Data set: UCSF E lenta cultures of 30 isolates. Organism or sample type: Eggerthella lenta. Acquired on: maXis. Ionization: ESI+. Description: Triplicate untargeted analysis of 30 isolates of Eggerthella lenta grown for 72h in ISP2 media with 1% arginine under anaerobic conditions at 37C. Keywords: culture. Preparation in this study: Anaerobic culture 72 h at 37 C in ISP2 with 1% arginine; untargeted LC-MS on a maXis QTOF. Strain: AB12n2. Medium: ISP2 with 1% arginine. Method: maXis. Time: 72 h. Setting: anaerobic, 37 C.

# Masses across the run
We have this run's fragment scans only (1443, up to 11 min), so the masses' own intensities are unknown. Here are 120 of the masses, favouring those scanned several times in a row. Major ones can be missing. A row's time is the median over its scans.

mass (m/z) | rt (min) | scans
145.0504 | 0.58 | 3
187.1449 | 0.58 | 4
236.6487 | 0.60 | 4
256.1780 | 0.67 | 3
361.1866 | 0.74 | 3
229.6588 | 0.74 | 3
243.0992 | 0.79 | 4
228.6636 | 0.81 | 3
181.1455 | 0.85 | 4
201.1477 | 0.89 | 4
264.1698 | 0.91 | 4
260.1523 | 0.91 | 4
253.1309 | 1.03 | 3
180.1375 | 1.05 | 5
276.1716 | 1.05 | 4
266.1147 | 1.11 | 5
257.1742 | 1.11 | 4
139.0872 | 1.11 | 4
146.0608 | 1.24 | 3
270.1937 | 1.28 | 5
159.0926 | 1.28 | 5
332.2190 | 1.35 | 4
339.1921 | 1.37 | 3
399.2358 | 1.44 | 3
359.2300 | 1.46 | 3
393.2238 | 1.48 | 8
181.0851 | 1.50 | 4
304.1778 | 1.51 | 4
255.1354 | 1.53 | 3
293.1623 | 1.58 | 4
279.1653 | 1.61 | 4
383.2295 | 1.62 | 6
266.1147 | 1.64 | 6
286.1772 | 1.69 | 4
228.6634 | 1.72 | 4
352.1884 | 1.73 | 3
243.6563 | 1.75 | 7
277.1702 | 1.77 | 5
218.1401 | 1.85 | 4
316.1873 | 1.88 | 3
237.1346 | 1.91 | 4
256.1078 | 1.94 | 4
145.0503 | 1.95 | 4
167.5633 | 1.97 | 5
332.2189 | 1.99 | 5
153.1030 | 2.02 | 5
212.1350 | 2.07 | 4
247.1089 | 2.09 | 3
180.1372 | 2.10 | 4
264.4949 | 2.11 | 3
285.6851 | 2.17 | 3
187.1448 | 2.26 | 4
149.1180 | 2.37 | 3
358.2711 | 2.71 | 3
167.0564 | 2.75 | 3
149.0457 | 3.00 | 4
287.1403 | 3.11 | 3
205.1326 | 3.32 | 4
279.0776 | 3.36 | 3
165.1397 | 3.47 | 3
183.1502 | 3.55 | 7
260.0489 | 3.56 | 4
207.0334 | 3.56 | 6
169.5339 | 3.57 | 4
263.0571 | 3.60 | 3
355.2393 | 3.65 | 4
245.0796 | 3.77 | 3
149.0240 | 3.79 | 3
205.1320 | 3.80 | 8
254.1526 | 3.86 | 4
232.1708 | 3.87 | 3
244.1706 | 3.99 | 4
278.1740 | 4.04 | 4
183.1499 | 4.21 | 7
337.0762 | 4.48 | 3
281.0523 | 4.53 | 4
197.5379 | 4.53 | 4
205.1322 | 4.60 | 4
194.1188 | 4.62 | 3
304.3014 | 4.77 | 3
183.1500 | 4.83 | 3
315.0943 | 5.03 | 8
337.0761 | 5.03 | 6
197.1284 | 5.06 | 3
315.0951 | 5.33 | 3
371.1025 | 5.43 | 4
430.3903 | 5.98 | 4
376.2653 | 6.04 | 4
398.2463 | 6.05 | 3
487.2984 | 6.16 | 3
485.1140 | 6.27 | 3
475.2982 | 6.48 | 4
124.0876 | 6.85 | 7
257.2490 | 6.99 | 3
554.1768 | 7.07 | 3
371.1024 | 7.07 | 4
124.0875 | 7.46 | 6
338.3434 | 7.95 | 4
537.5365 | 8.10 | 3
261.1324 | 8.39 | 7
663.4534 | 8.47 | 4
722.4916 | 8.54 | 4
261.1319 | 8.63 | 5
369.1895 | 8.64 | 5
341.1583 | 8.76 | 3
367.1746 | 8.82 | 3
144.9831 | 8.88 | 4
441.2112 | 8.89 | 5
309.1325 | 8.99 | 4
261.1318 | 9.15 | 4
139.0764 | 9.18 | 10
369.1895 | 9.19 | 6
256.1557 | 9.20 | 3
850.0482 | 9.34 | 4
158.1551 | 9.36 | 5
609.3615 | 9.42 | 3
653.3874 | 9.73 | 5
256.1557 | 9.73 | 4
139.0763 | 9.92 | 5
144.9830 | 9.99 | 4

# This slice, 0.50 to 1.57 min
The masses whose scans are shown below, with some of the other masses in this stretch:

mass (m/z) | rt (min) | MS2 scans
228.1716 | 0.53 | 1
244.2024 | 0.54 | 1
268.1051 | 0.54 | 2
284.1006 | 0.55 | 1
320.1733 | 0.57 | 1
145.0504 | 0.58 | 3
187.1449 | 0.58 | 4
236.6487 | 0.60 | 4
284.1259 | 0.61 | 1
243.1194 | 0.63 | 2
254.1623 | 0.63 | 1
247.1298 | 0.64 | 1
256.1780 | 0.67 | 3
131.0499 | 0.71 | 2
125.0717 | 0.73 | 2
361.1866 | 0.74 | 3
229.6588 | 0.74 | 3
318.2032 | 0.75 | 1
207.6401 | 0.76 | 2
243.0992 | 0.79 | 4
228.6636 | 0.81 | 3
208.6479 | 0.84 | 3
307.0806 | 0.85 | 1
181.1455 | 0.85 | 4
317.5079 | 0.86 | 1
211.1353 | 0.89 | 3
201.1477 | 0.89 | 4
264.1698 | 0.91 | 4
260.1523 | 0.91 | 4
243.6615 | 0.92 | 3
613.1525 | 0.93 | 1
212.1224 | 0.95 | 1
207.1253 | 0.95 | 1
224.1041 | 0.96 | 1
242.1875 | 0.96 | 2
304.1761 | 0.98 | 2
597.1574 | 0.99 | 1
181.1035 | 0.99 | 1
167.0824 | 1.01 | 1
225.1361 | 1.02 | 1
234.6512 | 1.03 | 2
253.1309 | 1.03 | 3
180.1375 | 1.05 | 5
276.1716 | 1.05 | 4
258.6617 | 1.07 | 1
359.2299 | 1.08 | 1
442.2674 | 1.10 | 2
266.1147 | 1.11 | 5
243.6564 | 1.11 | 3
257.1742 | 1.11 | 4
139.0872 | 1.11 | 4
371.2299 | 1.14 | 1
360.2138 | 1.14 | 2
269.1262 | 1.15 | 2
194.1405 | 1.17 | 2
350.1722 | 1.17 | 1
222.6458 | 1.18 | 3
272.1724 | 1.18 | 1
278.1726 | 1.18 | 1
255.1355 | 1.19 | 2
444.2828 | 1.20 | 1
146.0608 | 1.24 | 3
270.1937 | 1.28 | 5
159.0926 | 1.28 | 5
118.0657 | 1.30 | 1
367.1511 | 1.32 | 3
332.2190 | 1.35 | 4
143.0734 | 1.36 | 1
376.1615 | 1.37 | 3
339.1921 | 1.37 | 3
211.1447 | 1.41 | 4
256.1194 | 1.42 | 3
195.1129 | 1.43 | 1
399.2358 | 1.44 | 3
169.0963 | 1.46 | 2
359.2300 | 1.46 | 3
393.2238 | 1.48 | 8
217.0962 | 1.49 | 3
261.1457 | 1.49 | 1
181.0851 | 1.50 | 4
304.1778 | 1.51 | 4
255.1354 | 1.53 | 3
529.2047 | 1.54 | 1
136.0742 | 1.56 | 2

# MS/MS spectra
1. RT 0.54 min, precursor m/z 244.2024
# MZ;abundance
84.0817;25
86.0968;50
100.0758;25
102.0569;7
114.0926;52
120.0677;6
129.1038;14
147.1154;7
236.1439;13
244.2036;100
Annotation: Tentative composition C12H26N3O2+.
Annotated peaks:
  m/z 84.0817 C5H10N+ loss of C7H16N2O2
  m/z 86.0968 C5H12N+ loss of C7H14N2O2
  m/z 100.0758 C5H10NO+ loss of C7H16N2O
  m/z 114.0926 C6H12NO+ loss of C6H14N2O
  m/z 120.0677 C7H8N2+•
  m/z 244.2036 C12H26N3O2+ precursor

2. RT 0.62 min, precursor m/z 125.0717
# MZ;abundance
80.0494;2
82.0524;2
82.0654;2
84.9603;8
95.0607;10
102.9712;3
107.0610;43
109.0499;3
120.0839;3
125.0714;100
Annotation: Ion C6H9N2O+, likely [M+H]+ of C6H8N2O; structure open. A better scan would help confirm this.
Ranked candidates for C6H8N2O [M+H]+:
  2,4-diaminophenol, Nc1ccc(O)c(N)c1: 0.31
  Cn1cnc(CC=O)c1: 0.05
  not listed: 0.64
Annotated peaks:
  m/z 80.0494 C5H6N+ loss of CH3NO
  m/z 95.0607 C5H7N2+ loss of CH2O
  m/z 107.0610 C6H7N2+ loss of H2O
  m/z 125.0714 C6H9N2O+ precursor

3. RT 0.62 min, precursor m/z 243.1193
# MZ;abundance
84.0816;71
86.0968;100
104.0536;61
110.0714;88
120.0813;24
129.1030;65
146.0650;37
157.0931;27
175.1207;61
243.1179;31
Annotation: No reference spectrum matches. Formula: undetermined.

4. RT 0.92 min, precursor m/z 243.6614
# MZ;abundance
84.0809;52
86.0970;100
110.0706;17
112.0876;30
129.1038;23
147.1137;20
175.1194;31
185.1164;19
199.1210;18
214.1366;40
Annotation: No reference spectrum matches. Formula: undetermined.

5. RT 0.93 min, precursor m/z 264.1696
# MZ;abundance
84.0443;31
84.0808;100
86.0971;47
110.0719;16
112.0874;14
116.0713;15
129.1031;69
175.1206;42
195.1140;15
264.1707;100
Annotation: Tentative composition C12H23N3NaO2+. This ion alone may not settle the call.
Annotated peaks:
  m/z 84.0443 C4H6NO+ loss of C8H17N2NaO
  m/z 84.0808 C5H10N+ loss of C7H13N2NaO2
  m/z 86.0971 C5H12N+ loss of C7H11N2NaO2
  m/z 110.0719 C5H8N3+ loss of C7H15NaO2
  m/z 112.0874 C5H10N3+ loss of C7H13NaO2
  m/z 116.0713 C5H10NO2+ loss of C7H13N2Na
  m/z 129.1031 C6H13N2O+ loss of C6H10NNaO
  m/z 175.1206 C9H16N2Na+ loss of C3H7NO2
  m/z 195.1140 C10H15N2O2+
  m/z 264.1707 C12H23N3NaO2+ precursor

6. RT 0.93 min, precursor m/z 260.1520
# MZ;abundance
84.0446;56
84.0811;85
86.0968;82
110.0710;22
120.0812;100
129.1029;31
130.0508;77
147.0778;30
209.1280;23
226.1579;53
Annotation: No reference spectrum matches. Formula: undetermined. By mass alone: 130.0508 C5H8NO3+, 129.1029 C6H13N2O+, 110.0710 C5H8N3+, 86.0968 C5H12N+, 84.0811 C5H10N+, 84.0446 C4H6NO+.

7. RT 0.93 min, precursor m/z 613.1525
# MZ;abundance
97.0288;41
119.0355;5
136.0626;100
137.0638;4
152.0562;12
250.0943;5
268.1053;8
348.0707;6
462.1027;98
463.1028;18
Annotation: Ion C20H26N10O11P+, likely [M+H]+ of C20H25N10O11P; structure open.
Ranked candidates for C20H25N10O11P [M+H]+:
  Nc1nc2c(ncn2C2OC(CO)C(O)C2OP(=O)(O)OCC2OC(n3cnc4c(N)ncnc43)C(O)C2O)c(=O)[nH]1: 0.24
  Nc1nc2c(ncn2C2OC(COP(=O)(O)OC3C(CO)OC(n4cnc5c(N)ncnc54)C3O)C(O)C2O)c(=O)[nH]1: 0.17
  Nc1nc2c(ncn2C2OC(CO)C(OP(=O)(O)OCC3OC(n4cnc5c(N)ncnc54)C(O)C3O)C2O)c(=O)[nH]1: 0.07
  Nc1nc2c(ncn2C2OC(COP(=O)(O)OCC3OC(n4cnc5c(N)ncnc54)C(O)C3O)C(O)C2O)c(=O)[nH]1: 0.03
  not listed: 0.49
Annotated peaks:
  m/z 97.0288 C5H5O2+
  m/z 119.0355 C5H3N4+
  m/z 136.0626 C5H6N5+

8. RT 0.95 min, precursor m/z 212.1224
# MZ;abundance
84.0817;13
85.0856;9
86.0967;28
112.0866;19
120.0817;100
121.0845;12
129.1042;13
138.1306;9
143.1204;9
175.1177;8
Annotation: Tentative composition C10H18N3S+.
Annotated peaks:
  m/z 84.0817 C5H10N+ loss of C5H8N2S
  m/z 86.0967 C5H12N+ loss of C5H6N2S
  m/z 112.0866 C5H10N3+ loss of C5H8S
  m/z 120.0817 C8H10N+ loss of C2H8N2S

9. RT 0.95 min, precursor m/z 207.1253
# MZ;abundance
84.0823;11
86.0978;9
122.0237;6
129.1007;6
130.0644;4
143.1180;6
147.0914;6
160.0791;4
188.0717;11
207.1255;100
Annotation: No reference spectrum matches. Formula: undetermined. By mass alone: 147.0914 C9H11N2+.

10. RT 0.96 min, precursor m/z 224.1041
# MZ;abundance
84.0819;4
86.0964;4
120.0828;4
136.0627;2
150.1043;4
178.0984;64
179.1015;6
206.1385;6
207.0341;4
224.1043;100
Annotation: Ion C10H14N3O3+, likely [M+H]+ of C10H13N3O3; structure open.
Ranked candidates for C10H13N3O3 [M+H]+:
  2-(but-2-enoylamino)-3-(1H-imidazol-5-yl)propanoic acid, CC=CC(=O)NC(Cc1cnc[nH]1)C(=O)O (in silico): 0.15
  C=C(C)C(=O)NC(Cc1cnc[nH]1)C(=O)O: 0.04
  not listed: 0.81
Annotated peaks:
  m/z 84.0819 C5H10N+ loss of C5H4N2O3
  m/z 178.0984 C9H12N3O+ loss of CH2O2
  m/z 224.1043 C10H14N3O3+ precursor

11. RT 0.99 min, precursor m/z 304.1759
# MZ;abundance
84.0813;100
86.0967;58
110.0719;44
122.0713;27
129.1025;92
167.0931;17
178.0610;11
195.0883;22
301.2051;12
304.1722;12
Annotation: Tentative composition C14H26NO6+. This spectrum alone may not be enough to confirm it.

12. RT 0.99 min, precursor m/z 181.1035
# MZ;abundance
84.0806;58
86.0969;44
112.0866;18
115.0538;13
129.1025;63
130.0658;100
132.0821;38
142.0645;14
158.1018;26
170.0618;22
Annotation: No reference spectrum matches. Formula: undetermined.

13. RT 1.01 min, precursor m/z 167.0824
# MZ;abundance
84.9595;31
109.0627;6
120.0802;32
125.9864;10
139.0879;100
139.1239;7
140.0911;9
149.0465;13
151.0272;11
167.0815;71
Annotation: Tentative composition C8H11N2O2+. A better scan would help confirm this.

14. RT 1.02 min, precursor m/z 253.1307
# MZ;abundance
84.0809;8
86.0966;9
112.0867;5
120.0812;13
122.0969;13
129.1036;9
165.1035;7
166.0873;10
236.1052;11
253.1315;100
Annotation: Ion C11H17N4O3+, likely [M+H]+ of C11H16N4O3; structure open. A better scan would help confirm this.
Annotated peaks:
  m/z 84.0809 C5H10N+ loss of C6H7N3O3
  m/z 86.0966 C5H12N+ loss of C6H5N3O3
  m/z 112.0867 C5H10N3+ loss of C6H7NO3
  m/z 120.0812 C8H10N+ loss of C3H7N3O3
  m/z 122.0969 C8H12N+ loss of C3H5N3O3
  m/z 165.1035 C9H13N2O+ loss of C2H4N2O2
  m/z 166.0873 C9H12NO2+ loss of C2H5N3O
  m/z 253.1315 C11H17N4O3+ precursor

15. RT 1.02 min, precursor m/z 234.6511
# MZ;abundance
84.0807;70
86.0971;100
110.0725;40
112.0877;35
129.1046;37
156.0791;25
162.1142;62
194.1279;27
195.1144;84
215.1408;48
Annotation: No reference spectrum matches. Formula: undetermined.

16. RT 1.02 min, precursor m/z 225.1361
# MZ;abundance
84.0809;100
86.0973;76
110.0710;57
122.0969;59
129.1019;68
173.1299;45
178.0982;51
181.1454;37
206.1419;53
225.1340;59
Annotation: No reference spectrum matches. Tentative formulas, best first: C10H17N4O2+, score 0.08. Precursor loses CO2 to 181.1454. By mass alone: 122.0969 C8H12N+, 110.0710 C5H8N3+, 86.0973 C5H12N+, 84.0809 C5H10N+.

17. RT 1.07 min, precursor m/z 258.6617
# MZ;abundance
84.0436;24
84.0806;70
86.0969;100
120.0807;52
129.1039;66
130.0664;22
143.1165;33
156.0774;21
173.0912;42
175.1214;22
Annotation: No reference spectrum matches. Formula: undetermined.

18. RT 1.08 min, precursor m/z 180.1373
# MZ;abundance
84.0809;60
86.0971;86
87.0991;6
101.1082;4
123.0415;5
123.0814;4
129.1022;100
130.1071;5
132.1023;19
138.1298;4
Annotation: Tentative composition C11H18NO+. This spectrum alone may not be enough to confirm it.
Annotated peaks:
  m/z 84.0809 C5H10N+ loss of C6H8O
  m/z 86.0971 C5H12N+ loss of C6H6O
  m/z 123.0814 C8H11O+ loss of C3H7N

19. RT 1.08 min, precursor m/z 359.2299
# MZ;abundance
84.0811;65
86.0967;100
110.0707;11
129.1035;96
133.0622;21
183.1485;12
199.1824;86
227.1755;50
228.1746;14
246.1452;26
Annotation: Tentatively Ile-Leu-Asn, CCC(C)C(N)C(=O)NC(CC(C)C)C(=O)NC(CC(N)=O)C(=O)O or a related isomer (C16H30N4O5, [M+H]+).
Ranked candidates for C16H30N4O5 [M+H]+:
  Ile-Leu-Asn, CCC(C)C(N)C(=O)NC(CC(C)C)C(=O)NC(CC(N)=O)C(=O)O: 0.05
  Leu-Ile-Asn, CCC(C)C(NC(=O)C(N)CC(C)C)C(=O)NC(CC(N)=O)C(=O)O: 0.04
  Leu-Leu-Asn, CC(C)CC(N)C(=O)NC(CC(C)C)C(=O)NC(CC(N)=O)C(=O)O: 0.04
  Ile-Ile-Asn, CCC(C)C(N)C(=O)NC(C(=O)NC(CC(N)=O)C(=O)O)C(C)CC: 0.03
  not listed: 0.84
Annotated peaks:
  m/z 84.0811 C5H10N+
  m/z 86.0967 C5H12N+
  m/z 110.0707 C5H8N3+
  m/z 183.1485 C10H19N2O+ loss of C6H12N2O4
  m/z 227.1755 C12H23N2O2+ loss of C4H8N2O3
  m/z 246.1452 C10H20N3O4+ loss of C6H11NO

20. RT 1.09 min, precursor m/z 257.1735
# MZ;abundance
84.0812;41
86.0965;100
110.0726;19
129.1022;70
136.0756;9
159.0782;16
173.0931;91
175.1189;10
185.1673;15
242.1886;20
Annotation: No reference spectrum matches. Formula: undetermined. By mass alone: 86.0965 C5H12N+, 84.0812 C5H10N+.

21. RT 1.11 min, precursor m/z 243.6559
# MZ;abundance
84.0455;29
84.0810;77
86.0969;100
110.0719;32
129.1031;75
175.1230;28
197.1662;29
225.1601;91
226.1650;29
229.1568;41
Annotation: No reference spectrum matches. Formula: undetermined.

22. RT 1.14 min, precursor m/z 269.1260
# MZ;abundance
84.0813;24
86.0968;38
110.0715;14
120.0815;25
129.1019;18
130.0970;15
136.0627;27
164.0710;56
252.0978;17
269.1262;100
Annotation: Tentative composition C11H22KN2O3+. This ion alone may not settle the call.
Annotated peaks:
  m/z 84.0813 C5H10N+ loss of C6H12KNO3
  m/z 86.0968 C5H12N+ loss of C6H10KNO3
  m/z 120.0815 C8H10N+
  m/z 129.1019 C6H13N2O+ loss of C5H9KO2
  m/z 269.1262 C11H22KN2O3+ precursor

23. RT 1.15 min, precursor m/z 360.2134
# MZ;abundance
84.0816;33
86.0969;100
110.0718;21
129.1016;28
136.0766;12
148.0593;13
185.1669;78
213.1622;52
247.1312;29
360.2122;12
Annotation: Ion C16H30N3O6+, likely [M+H]+ of C16H29N3O6; structure open.
Ranked candidates for C16H29N3O6 [M+H]+:
  Leu-Val-Glu, CC(C)CC(N)C(=O)NC(C(=O)NC(CCC(=O)O)C(=O)O)C(C)C: 0.18
  Ile-Val-Glu, CCC(C)C(N)C(=O)NC(C(=O)NC(CCC(=O)O)C(=O)O)C(C)C: 0.09
  Val-Leu-Glu, CC(C)CC(NC(=O)C(N)C(C)C)C(=O)NC(CCC(=O)O)C(=O)O: 0.04
  not listed: 0.69
Annotated peaks:
  m/z 84.0816 C5H10N+
  m/z 86.0969 C5H12N+
  m/z 110.0718 C5H8N3+
  m/z 129.1016 C6H13N2O+
  m/z 136.0766 C8H10NO+
  m/z 247.1312 C13H17N3O2+•
  m/z 360.2122 C16H30N3O6+ precursor

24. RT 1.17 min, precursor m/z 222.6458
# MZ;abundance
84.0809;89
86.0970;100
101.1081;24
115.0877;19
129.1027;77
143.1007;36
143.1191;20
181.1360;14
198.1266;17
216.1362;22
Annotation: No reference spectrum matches. Formula: undetermined.

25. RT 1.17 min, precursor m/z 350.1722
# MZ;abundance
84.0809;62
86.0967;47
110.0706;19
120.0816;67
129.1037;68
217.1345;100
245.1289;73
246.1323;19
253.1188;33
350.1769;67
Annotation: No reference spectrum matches. Formula: undetermined. By mass alone: 120.0816 C8H10N+, 86.0967 C5H12N+, 84.0809 C5H10N+.

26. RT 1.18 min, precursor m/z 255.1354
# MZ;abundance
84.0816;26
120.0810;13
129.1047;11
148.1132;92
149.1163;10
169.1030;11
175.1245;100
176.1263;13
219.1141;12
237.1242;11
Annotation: Ion formula C12H19N2O4+; adduct and structure open. Class: Carboxylic acids and derivatives.
Annotated peaks:
  m/z 84.0816 C5H10N+ loss of C7H9NO4
  m/z 120.0810 C8H10N+ loss of C4H9NO4
  m/z 148.1132 C10H14N+ loss of C2H5NO4
  m/z 219.1141 C12H15N2O2+ loss of 2 H2O
  m/z 237.1242 C12H17N2O3+ loss of H2O

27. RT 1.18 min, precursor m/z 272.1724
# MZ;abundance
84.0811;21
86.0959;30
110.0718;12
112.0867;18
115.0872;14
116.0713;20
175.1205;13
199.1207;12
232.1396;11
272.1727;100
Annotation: Ion C11H22N5O3+, likely [M+H]+ of C11H21N5O3; structure open.
Annotated peaks:
  m/z 84.0811 C5H10N+ loss of C6H12N4O3
  m/z 86.0959 C5H12N+ loss of C6H10N4O3
  m/z 110.0718 C5H8N3+ loss of C6H14N2O3
  m/z 112.0867 C5H10N3+ loss of C6H12N2O3
  m/z 115.0872 C5H11N2O+ loss of C6H11N3O2
  m/z 116.0713 C5H10NO2+ loss of C6H12N4O
  m/z 232.1396 C8H18N5O3+ loss of C3H4
  m/z 272.1727 C11H22N5O3+ precursor

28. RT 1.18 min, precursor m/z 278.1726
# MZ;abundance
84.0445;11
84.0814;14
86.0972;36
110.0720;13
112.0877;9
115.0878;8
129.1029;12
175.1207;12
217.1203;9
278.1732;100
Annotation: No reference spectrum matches. Tentative formulas, best first: C11H24N3O5+, score 0.45. By mass alone: 129.1029 C6H13N2O+, 115.0878 C5H11N2O+, 86.0972 C5H12N+, 84.0814 C5H10N+, 84.0445 C4H6NO+.

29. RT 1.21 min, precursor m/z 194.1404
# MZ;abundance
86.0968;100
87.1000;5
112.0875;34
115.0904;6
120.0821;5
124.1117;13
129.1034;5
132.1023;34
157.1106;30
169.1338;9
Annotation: Tentative composition C8H20NO4+. A better scan would help confirm this.
Annotated peaks:
  m/z 86.0968 C5H12N+ loss of C3H8O4
  m/z 132.1023 C6H14NO2+ loss of C2H6O2

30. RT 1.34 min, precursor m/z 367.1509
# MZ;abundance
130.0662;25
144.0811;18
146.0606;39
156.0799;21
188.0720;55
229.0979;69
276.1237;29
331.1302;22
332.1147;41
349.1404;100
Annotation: [M+H]+ of C17H22N2O7; probably 1-beta-D-Glucopyranosyl-L-tryptophan, NC(Cc1cn(C2OC(CO)C(O)C(O)C2O)c2ccccc12)C(=O)O or a near isomer.
Annotated peaks:
  m/z 130.0662 C9H8N+
  m/z 144.0811 C10H10N+
  m/z 146.0606 C9H8NO+
  m/z 188.0720 C11H10NO2+ loss of C6H13NO5
  m/z 229.0979 C13H13N2O2+ loss of C4H10O5
  m/z 276.1237 C15H18NO4+ loss of C2H5NO3
  m/z 331.1302 C17H19N2O5+ loss of 2 H2O
  m/z 332.1147 C17H18NO6+ loss of H2O + NH3
  m/z 349.1404 C17H21N2O6+ loss of H2O

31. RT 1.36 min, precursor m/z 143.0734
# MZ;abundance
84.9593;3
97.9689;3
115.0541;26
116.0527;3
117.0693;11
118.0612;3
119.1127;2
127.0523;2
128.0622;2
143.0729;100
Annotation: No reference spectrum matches. Formula: undetermined. By mass alone: 115.0541 C9H7+.

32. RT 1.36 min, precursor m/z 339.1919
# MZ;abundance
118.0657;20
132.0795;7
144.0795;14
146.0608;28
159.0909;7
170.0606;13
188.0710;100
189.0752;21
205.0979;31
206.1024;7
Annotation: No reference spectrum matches. Formula: undetermined. By mass alone: 118.0657 C8H8N+.

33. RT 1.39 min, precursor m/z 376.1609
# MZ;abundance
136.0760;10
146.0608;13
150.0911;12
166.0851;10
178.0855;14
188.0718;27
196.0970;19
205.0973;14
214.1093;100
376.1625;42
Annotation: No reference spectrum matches. Formula: undetermined. Precursor loses C6H10O5 to 214.1093, C6H12O6 to 196.0970.

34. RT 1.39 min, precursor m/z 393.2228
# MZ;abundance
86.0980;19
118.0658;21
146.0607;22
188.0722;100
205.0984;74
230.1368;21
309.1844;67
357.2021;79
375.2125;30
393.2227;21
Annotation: Tentative composition C17H33N2O8+. A better scan would help confirm this.
Annotated peaks:
  m/z 118.0658 C8H8N+
  m/z 146.0607 C9H8NO+
  m/z 188.0722 C11H10NO2+
  m/z 205.0984 C11H13N2O2+
  m/z 357.2021 C17H29N2O6+ loss of 2 H2O
  m/z 375.2125 C17H31N2O7+ loss of H2O
  m/z 393.2227 C17H33N2O8+ precursor

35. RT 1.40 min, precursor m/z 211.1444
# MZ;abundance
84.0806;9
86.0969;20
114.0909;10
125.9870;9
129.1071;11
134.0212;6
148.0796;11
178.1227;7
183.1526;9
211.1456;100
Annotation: Tentative composition C11H19N2O2+.

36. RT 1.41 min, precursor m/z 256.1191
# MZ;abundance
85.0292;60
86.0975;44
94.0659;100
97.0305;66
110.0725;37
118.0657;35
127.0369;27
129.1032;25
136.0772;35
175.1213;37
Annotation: Tentative composition C12H18NO5+.

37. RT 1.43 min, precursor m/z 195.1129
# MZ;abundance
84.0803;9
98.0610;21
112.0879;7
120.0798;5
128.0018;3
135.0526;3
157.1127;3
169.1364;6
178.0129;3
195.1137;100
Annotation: Tentative composition C10H15N2O2+.

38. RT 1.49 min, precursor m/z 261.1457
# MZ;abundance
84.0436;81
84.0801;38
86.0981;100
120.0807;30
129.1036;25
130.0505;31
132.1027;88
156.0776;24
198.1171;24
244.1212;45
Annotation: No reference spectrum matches. Formula: undetermined. Precursor loses C5H7NO3 to 132.1027, C5H8O4 to 129.1036. By mass alone: 132.1027 C6H14NO2+, 130.0505 C5H8NO3+, 84.0801 C5H10N+.

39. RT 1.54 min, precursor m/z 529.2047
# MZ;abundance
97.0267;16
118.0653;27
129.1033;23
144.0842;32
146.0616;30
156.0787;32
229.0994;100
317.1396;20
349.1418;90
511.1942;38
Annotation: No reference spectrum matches. Formula: undetermined. Precursor loses H2O to 511.1942, C6H12O6 to 349.1418. By mass alone: 129.1033 C6H13N2O+, 118.0653 C8H8N+.

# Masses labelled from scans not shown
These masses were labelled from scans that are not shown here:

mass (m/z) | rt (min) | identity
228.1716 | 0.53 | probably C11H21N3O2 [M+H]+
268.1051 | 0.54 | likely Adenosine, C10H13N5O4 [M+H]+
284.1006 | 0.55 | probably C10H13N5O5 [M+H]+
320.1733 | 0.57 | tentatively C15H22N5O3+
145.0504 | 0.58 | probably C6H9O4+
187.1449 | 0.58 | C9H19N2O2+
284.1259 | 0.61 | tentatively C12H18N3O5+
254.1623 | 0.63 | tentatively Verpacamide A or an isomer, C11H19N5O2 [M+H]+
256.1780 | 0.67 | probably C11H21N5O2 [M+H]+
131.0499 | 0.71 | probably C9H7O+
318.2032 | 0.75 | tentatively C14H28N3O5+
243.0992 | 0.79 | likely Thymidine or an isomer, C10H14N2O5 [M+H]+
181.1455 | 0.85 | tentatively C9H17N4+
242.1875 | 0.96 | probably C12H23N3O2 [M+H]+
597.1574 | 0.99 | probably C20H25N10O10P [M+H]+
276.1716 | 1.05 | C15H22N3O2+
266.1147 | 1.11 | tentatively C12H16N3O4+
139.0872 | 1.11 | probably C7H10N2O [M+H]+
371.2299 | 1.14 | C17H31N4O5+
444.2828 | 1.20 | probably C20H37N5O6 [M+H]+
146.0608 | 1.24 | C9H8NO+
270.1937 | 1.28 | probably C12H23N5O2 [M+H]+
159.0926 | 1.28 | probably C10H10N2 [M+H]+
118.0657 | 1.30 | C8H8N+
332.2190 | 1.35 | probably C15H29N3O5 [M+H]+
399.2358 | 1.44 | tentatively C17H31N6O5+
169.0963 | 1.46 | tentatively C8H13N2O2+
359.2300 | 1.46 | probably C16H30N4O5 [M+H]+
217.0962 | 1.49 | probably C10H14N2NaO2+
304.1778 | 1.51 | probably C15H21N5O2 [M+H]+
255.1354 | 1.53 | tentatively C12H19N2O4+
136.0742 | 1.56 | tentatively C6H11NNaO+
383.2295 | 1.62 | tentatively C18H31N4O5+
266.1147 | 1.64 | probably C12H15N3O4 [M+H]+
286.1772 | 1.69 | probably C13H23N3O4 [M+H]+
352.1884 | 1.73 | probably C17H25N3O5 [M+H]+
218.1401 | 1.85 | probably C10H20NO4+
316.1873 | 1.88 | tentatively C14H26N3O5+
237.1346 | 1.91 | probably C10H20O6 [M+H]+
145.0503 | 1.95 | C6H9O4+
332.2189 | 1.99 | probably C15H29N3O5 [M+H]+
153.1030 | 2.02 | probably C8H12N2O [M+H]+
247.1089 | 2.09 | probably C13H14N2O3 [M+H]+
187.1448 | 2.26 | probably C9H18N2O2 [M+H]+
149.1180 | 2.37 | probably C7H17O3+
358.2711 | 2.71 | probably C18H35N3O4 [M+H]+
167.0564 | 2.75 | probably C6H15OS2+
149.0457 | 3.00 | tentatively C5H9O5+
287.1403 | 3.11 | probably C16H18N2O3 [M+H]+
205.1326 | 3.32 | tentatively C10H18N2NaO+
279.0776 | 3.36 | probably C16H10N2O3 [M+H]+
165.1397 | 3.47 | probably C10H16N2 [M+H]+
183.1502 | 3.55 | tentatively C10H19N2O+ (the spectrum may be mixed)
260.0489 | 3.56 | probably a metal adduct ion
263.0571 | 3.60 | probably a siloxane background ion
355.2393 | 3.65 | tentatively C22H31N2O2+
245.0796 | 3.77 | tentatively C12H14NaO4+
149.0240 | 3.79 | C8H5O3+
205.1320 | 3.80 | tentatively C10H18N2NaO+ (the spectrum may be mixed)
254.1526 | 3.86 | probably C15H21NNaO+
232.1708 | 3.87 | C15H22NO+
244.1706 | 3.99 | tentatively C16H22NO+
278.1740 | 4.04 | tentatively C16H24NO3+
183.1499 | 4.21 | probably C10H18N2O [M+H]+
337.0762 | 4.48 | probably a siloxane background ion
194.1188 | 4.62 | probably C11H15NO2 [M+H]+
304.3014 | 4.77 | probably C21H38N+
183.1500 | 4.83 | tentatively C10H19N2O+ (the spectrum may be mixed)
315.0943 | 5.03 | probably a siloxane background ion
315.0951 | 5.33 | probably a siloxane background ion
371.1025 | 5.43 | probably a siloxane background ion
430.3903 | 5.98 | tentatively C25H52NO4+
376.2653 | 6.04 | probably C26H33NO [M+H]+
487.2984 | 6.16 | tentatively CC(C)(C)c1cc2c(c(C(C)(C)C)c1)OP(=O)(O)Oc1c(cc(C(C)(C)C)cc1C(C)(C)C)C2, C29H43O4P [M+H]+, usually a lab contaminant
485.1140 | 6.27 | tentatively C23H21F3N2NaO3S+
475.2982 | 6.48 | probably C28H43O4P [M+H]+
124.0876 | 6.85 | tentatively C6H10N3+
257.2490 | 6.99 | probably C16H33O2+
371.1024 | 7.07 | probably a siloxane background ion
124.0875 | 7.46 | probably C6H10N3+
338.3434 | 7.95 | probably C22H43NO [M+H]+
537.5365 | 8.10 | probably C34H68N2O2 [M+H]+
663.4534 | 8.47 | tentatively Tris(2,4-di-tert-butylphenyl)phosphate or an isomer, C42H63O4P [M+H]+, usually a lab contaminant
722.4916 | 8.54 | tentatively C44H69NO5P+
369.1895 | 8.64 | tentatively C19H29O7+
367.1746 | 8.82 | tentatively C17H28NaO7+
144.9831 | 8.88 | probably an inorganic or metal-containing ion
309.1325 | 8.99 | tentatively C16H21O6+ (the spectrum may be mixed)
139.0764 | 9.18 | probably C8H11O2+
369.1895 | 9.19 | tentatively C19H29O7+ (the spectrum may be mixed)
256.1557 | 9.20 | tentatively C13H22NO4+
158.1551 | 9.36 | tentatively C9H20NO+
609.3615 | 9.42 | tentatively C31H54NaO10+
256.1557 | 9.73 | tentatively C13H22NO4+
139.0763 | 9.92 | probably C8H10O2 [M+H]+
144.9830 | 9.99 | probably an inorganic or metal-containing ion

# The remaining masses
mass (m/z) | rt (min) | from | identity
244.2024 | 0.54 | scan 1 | tentatively C12H26N3O2+
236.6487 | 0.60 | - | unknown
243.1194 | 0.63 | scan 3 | unknown
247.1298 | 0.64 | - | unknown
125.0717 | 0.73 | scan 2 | probably C6H8N2O [M+H]+
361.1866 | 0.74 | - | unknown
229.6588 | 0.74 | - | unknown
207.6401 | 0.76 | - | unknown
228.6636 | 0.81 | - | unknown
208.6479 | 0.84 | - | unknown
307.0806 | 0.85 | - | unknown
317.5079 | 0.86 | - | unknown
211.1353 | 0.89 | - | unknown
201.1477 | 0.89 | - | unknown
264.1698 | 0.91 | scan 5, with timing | probably [M+Na]+ of the molecule that gives 242.1875 (C12H23N3O2)
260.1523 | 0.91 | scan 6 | unknown
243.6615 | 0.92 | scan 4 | unknown
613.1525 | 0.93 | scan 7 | probably C20H25N10O11P [M+H]+
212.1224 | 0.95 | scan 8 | tentatively C10H18N3S+
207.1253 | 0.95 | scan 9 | unknown
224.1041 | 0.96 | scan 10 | probably C10H13N3O3 [M+H]+
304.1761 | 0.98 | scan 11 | tentatively C14H26NO6+
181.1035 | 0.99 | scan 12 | unknown
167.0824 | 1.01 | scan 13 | tentatively C8H11N2O2+
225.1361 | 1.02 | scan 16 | unknown
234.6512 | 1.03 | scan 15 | unknown
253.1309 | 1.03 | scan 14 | probably C11H16N4O3 [M+H]+
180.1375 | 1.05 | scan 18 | tentatively C11H18NO+
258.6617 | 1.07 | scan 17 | unknown
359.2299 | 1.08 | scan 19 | tentatively Ile-Leu-Asn or an isomer, C16H30N4O5 [M+H]+
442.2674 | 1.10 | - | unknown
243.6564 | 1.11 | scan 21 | unknown
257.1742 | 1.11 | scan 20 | unknown
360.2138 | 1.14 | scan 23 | probably C16H29N3O6 [M+H]+
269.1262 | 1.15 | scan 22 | tentatively C11H22KN2O3+
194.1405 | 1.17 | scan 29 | tentatively C8H20NO4+
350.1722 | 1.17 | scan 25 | unknown
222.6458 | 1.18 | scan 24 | unknown
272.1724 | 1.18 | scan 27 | probably C11H21N5O3 [M+H]+
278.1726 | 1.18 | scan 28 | unknown
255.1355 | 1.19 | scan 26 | C12H19N2O4+
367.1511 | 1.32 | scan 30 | likely 1-beta-D-Glucopyranosyl-L-tryptophan or an isomer, C17H22N2O7 [M+H]+
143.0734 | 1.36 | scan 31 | unknown
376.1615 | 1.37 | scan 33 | unknown
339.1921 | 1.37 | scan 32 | unknown
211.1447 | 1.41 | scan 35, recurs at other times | tentatively C11H19N2O2+ (perhaps background, or a peak's tail)
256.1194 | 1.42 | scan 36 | tentatively C12H18NO5+
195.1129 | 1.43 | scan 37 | tentatively C10H15N2O2+
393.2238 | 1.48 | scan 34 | tentatively C17H33N2O8+
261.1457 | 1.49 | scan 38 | unknown
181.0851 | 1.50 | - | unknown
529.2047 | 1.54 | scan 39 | unknown
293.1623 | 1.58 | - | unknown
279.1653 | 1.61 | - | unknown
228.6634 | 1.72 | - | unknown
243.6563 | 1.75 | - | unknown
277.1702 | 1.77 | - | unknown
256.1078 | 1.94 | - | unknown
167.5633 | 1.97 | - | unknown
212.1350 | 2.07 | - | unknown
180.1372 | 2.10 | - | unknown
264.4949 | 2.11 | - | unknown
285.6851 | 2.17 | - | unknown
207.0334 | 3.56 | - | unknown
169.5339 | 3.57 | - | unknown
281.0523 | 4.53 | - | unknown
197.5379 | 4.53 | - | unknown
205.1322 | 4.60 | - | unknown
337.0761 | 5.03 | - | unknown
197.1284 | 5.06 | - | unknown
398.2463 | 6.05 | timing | probably [M+Na]+ of the molecule that gives 376.2653 (C26H33NO)
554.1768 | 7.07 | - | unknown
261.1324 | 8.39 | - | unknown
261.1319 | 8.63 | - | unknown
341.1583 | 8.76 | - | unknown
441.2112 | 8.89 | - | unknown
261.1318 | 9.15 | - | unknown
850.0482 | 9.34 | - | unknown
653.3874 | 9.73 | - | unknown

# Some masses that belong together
- At 0.96 min, 2 masses probably come from one molecule, C12H23N3O2: 242.1875 [M+H]+ and 264.1698 [M+Na]+.
- At 6.04 min, 2 masses probably come from one molecule, C26H33NO: 376.2653 [M+H]+ and 398.2463 [M+Na]+.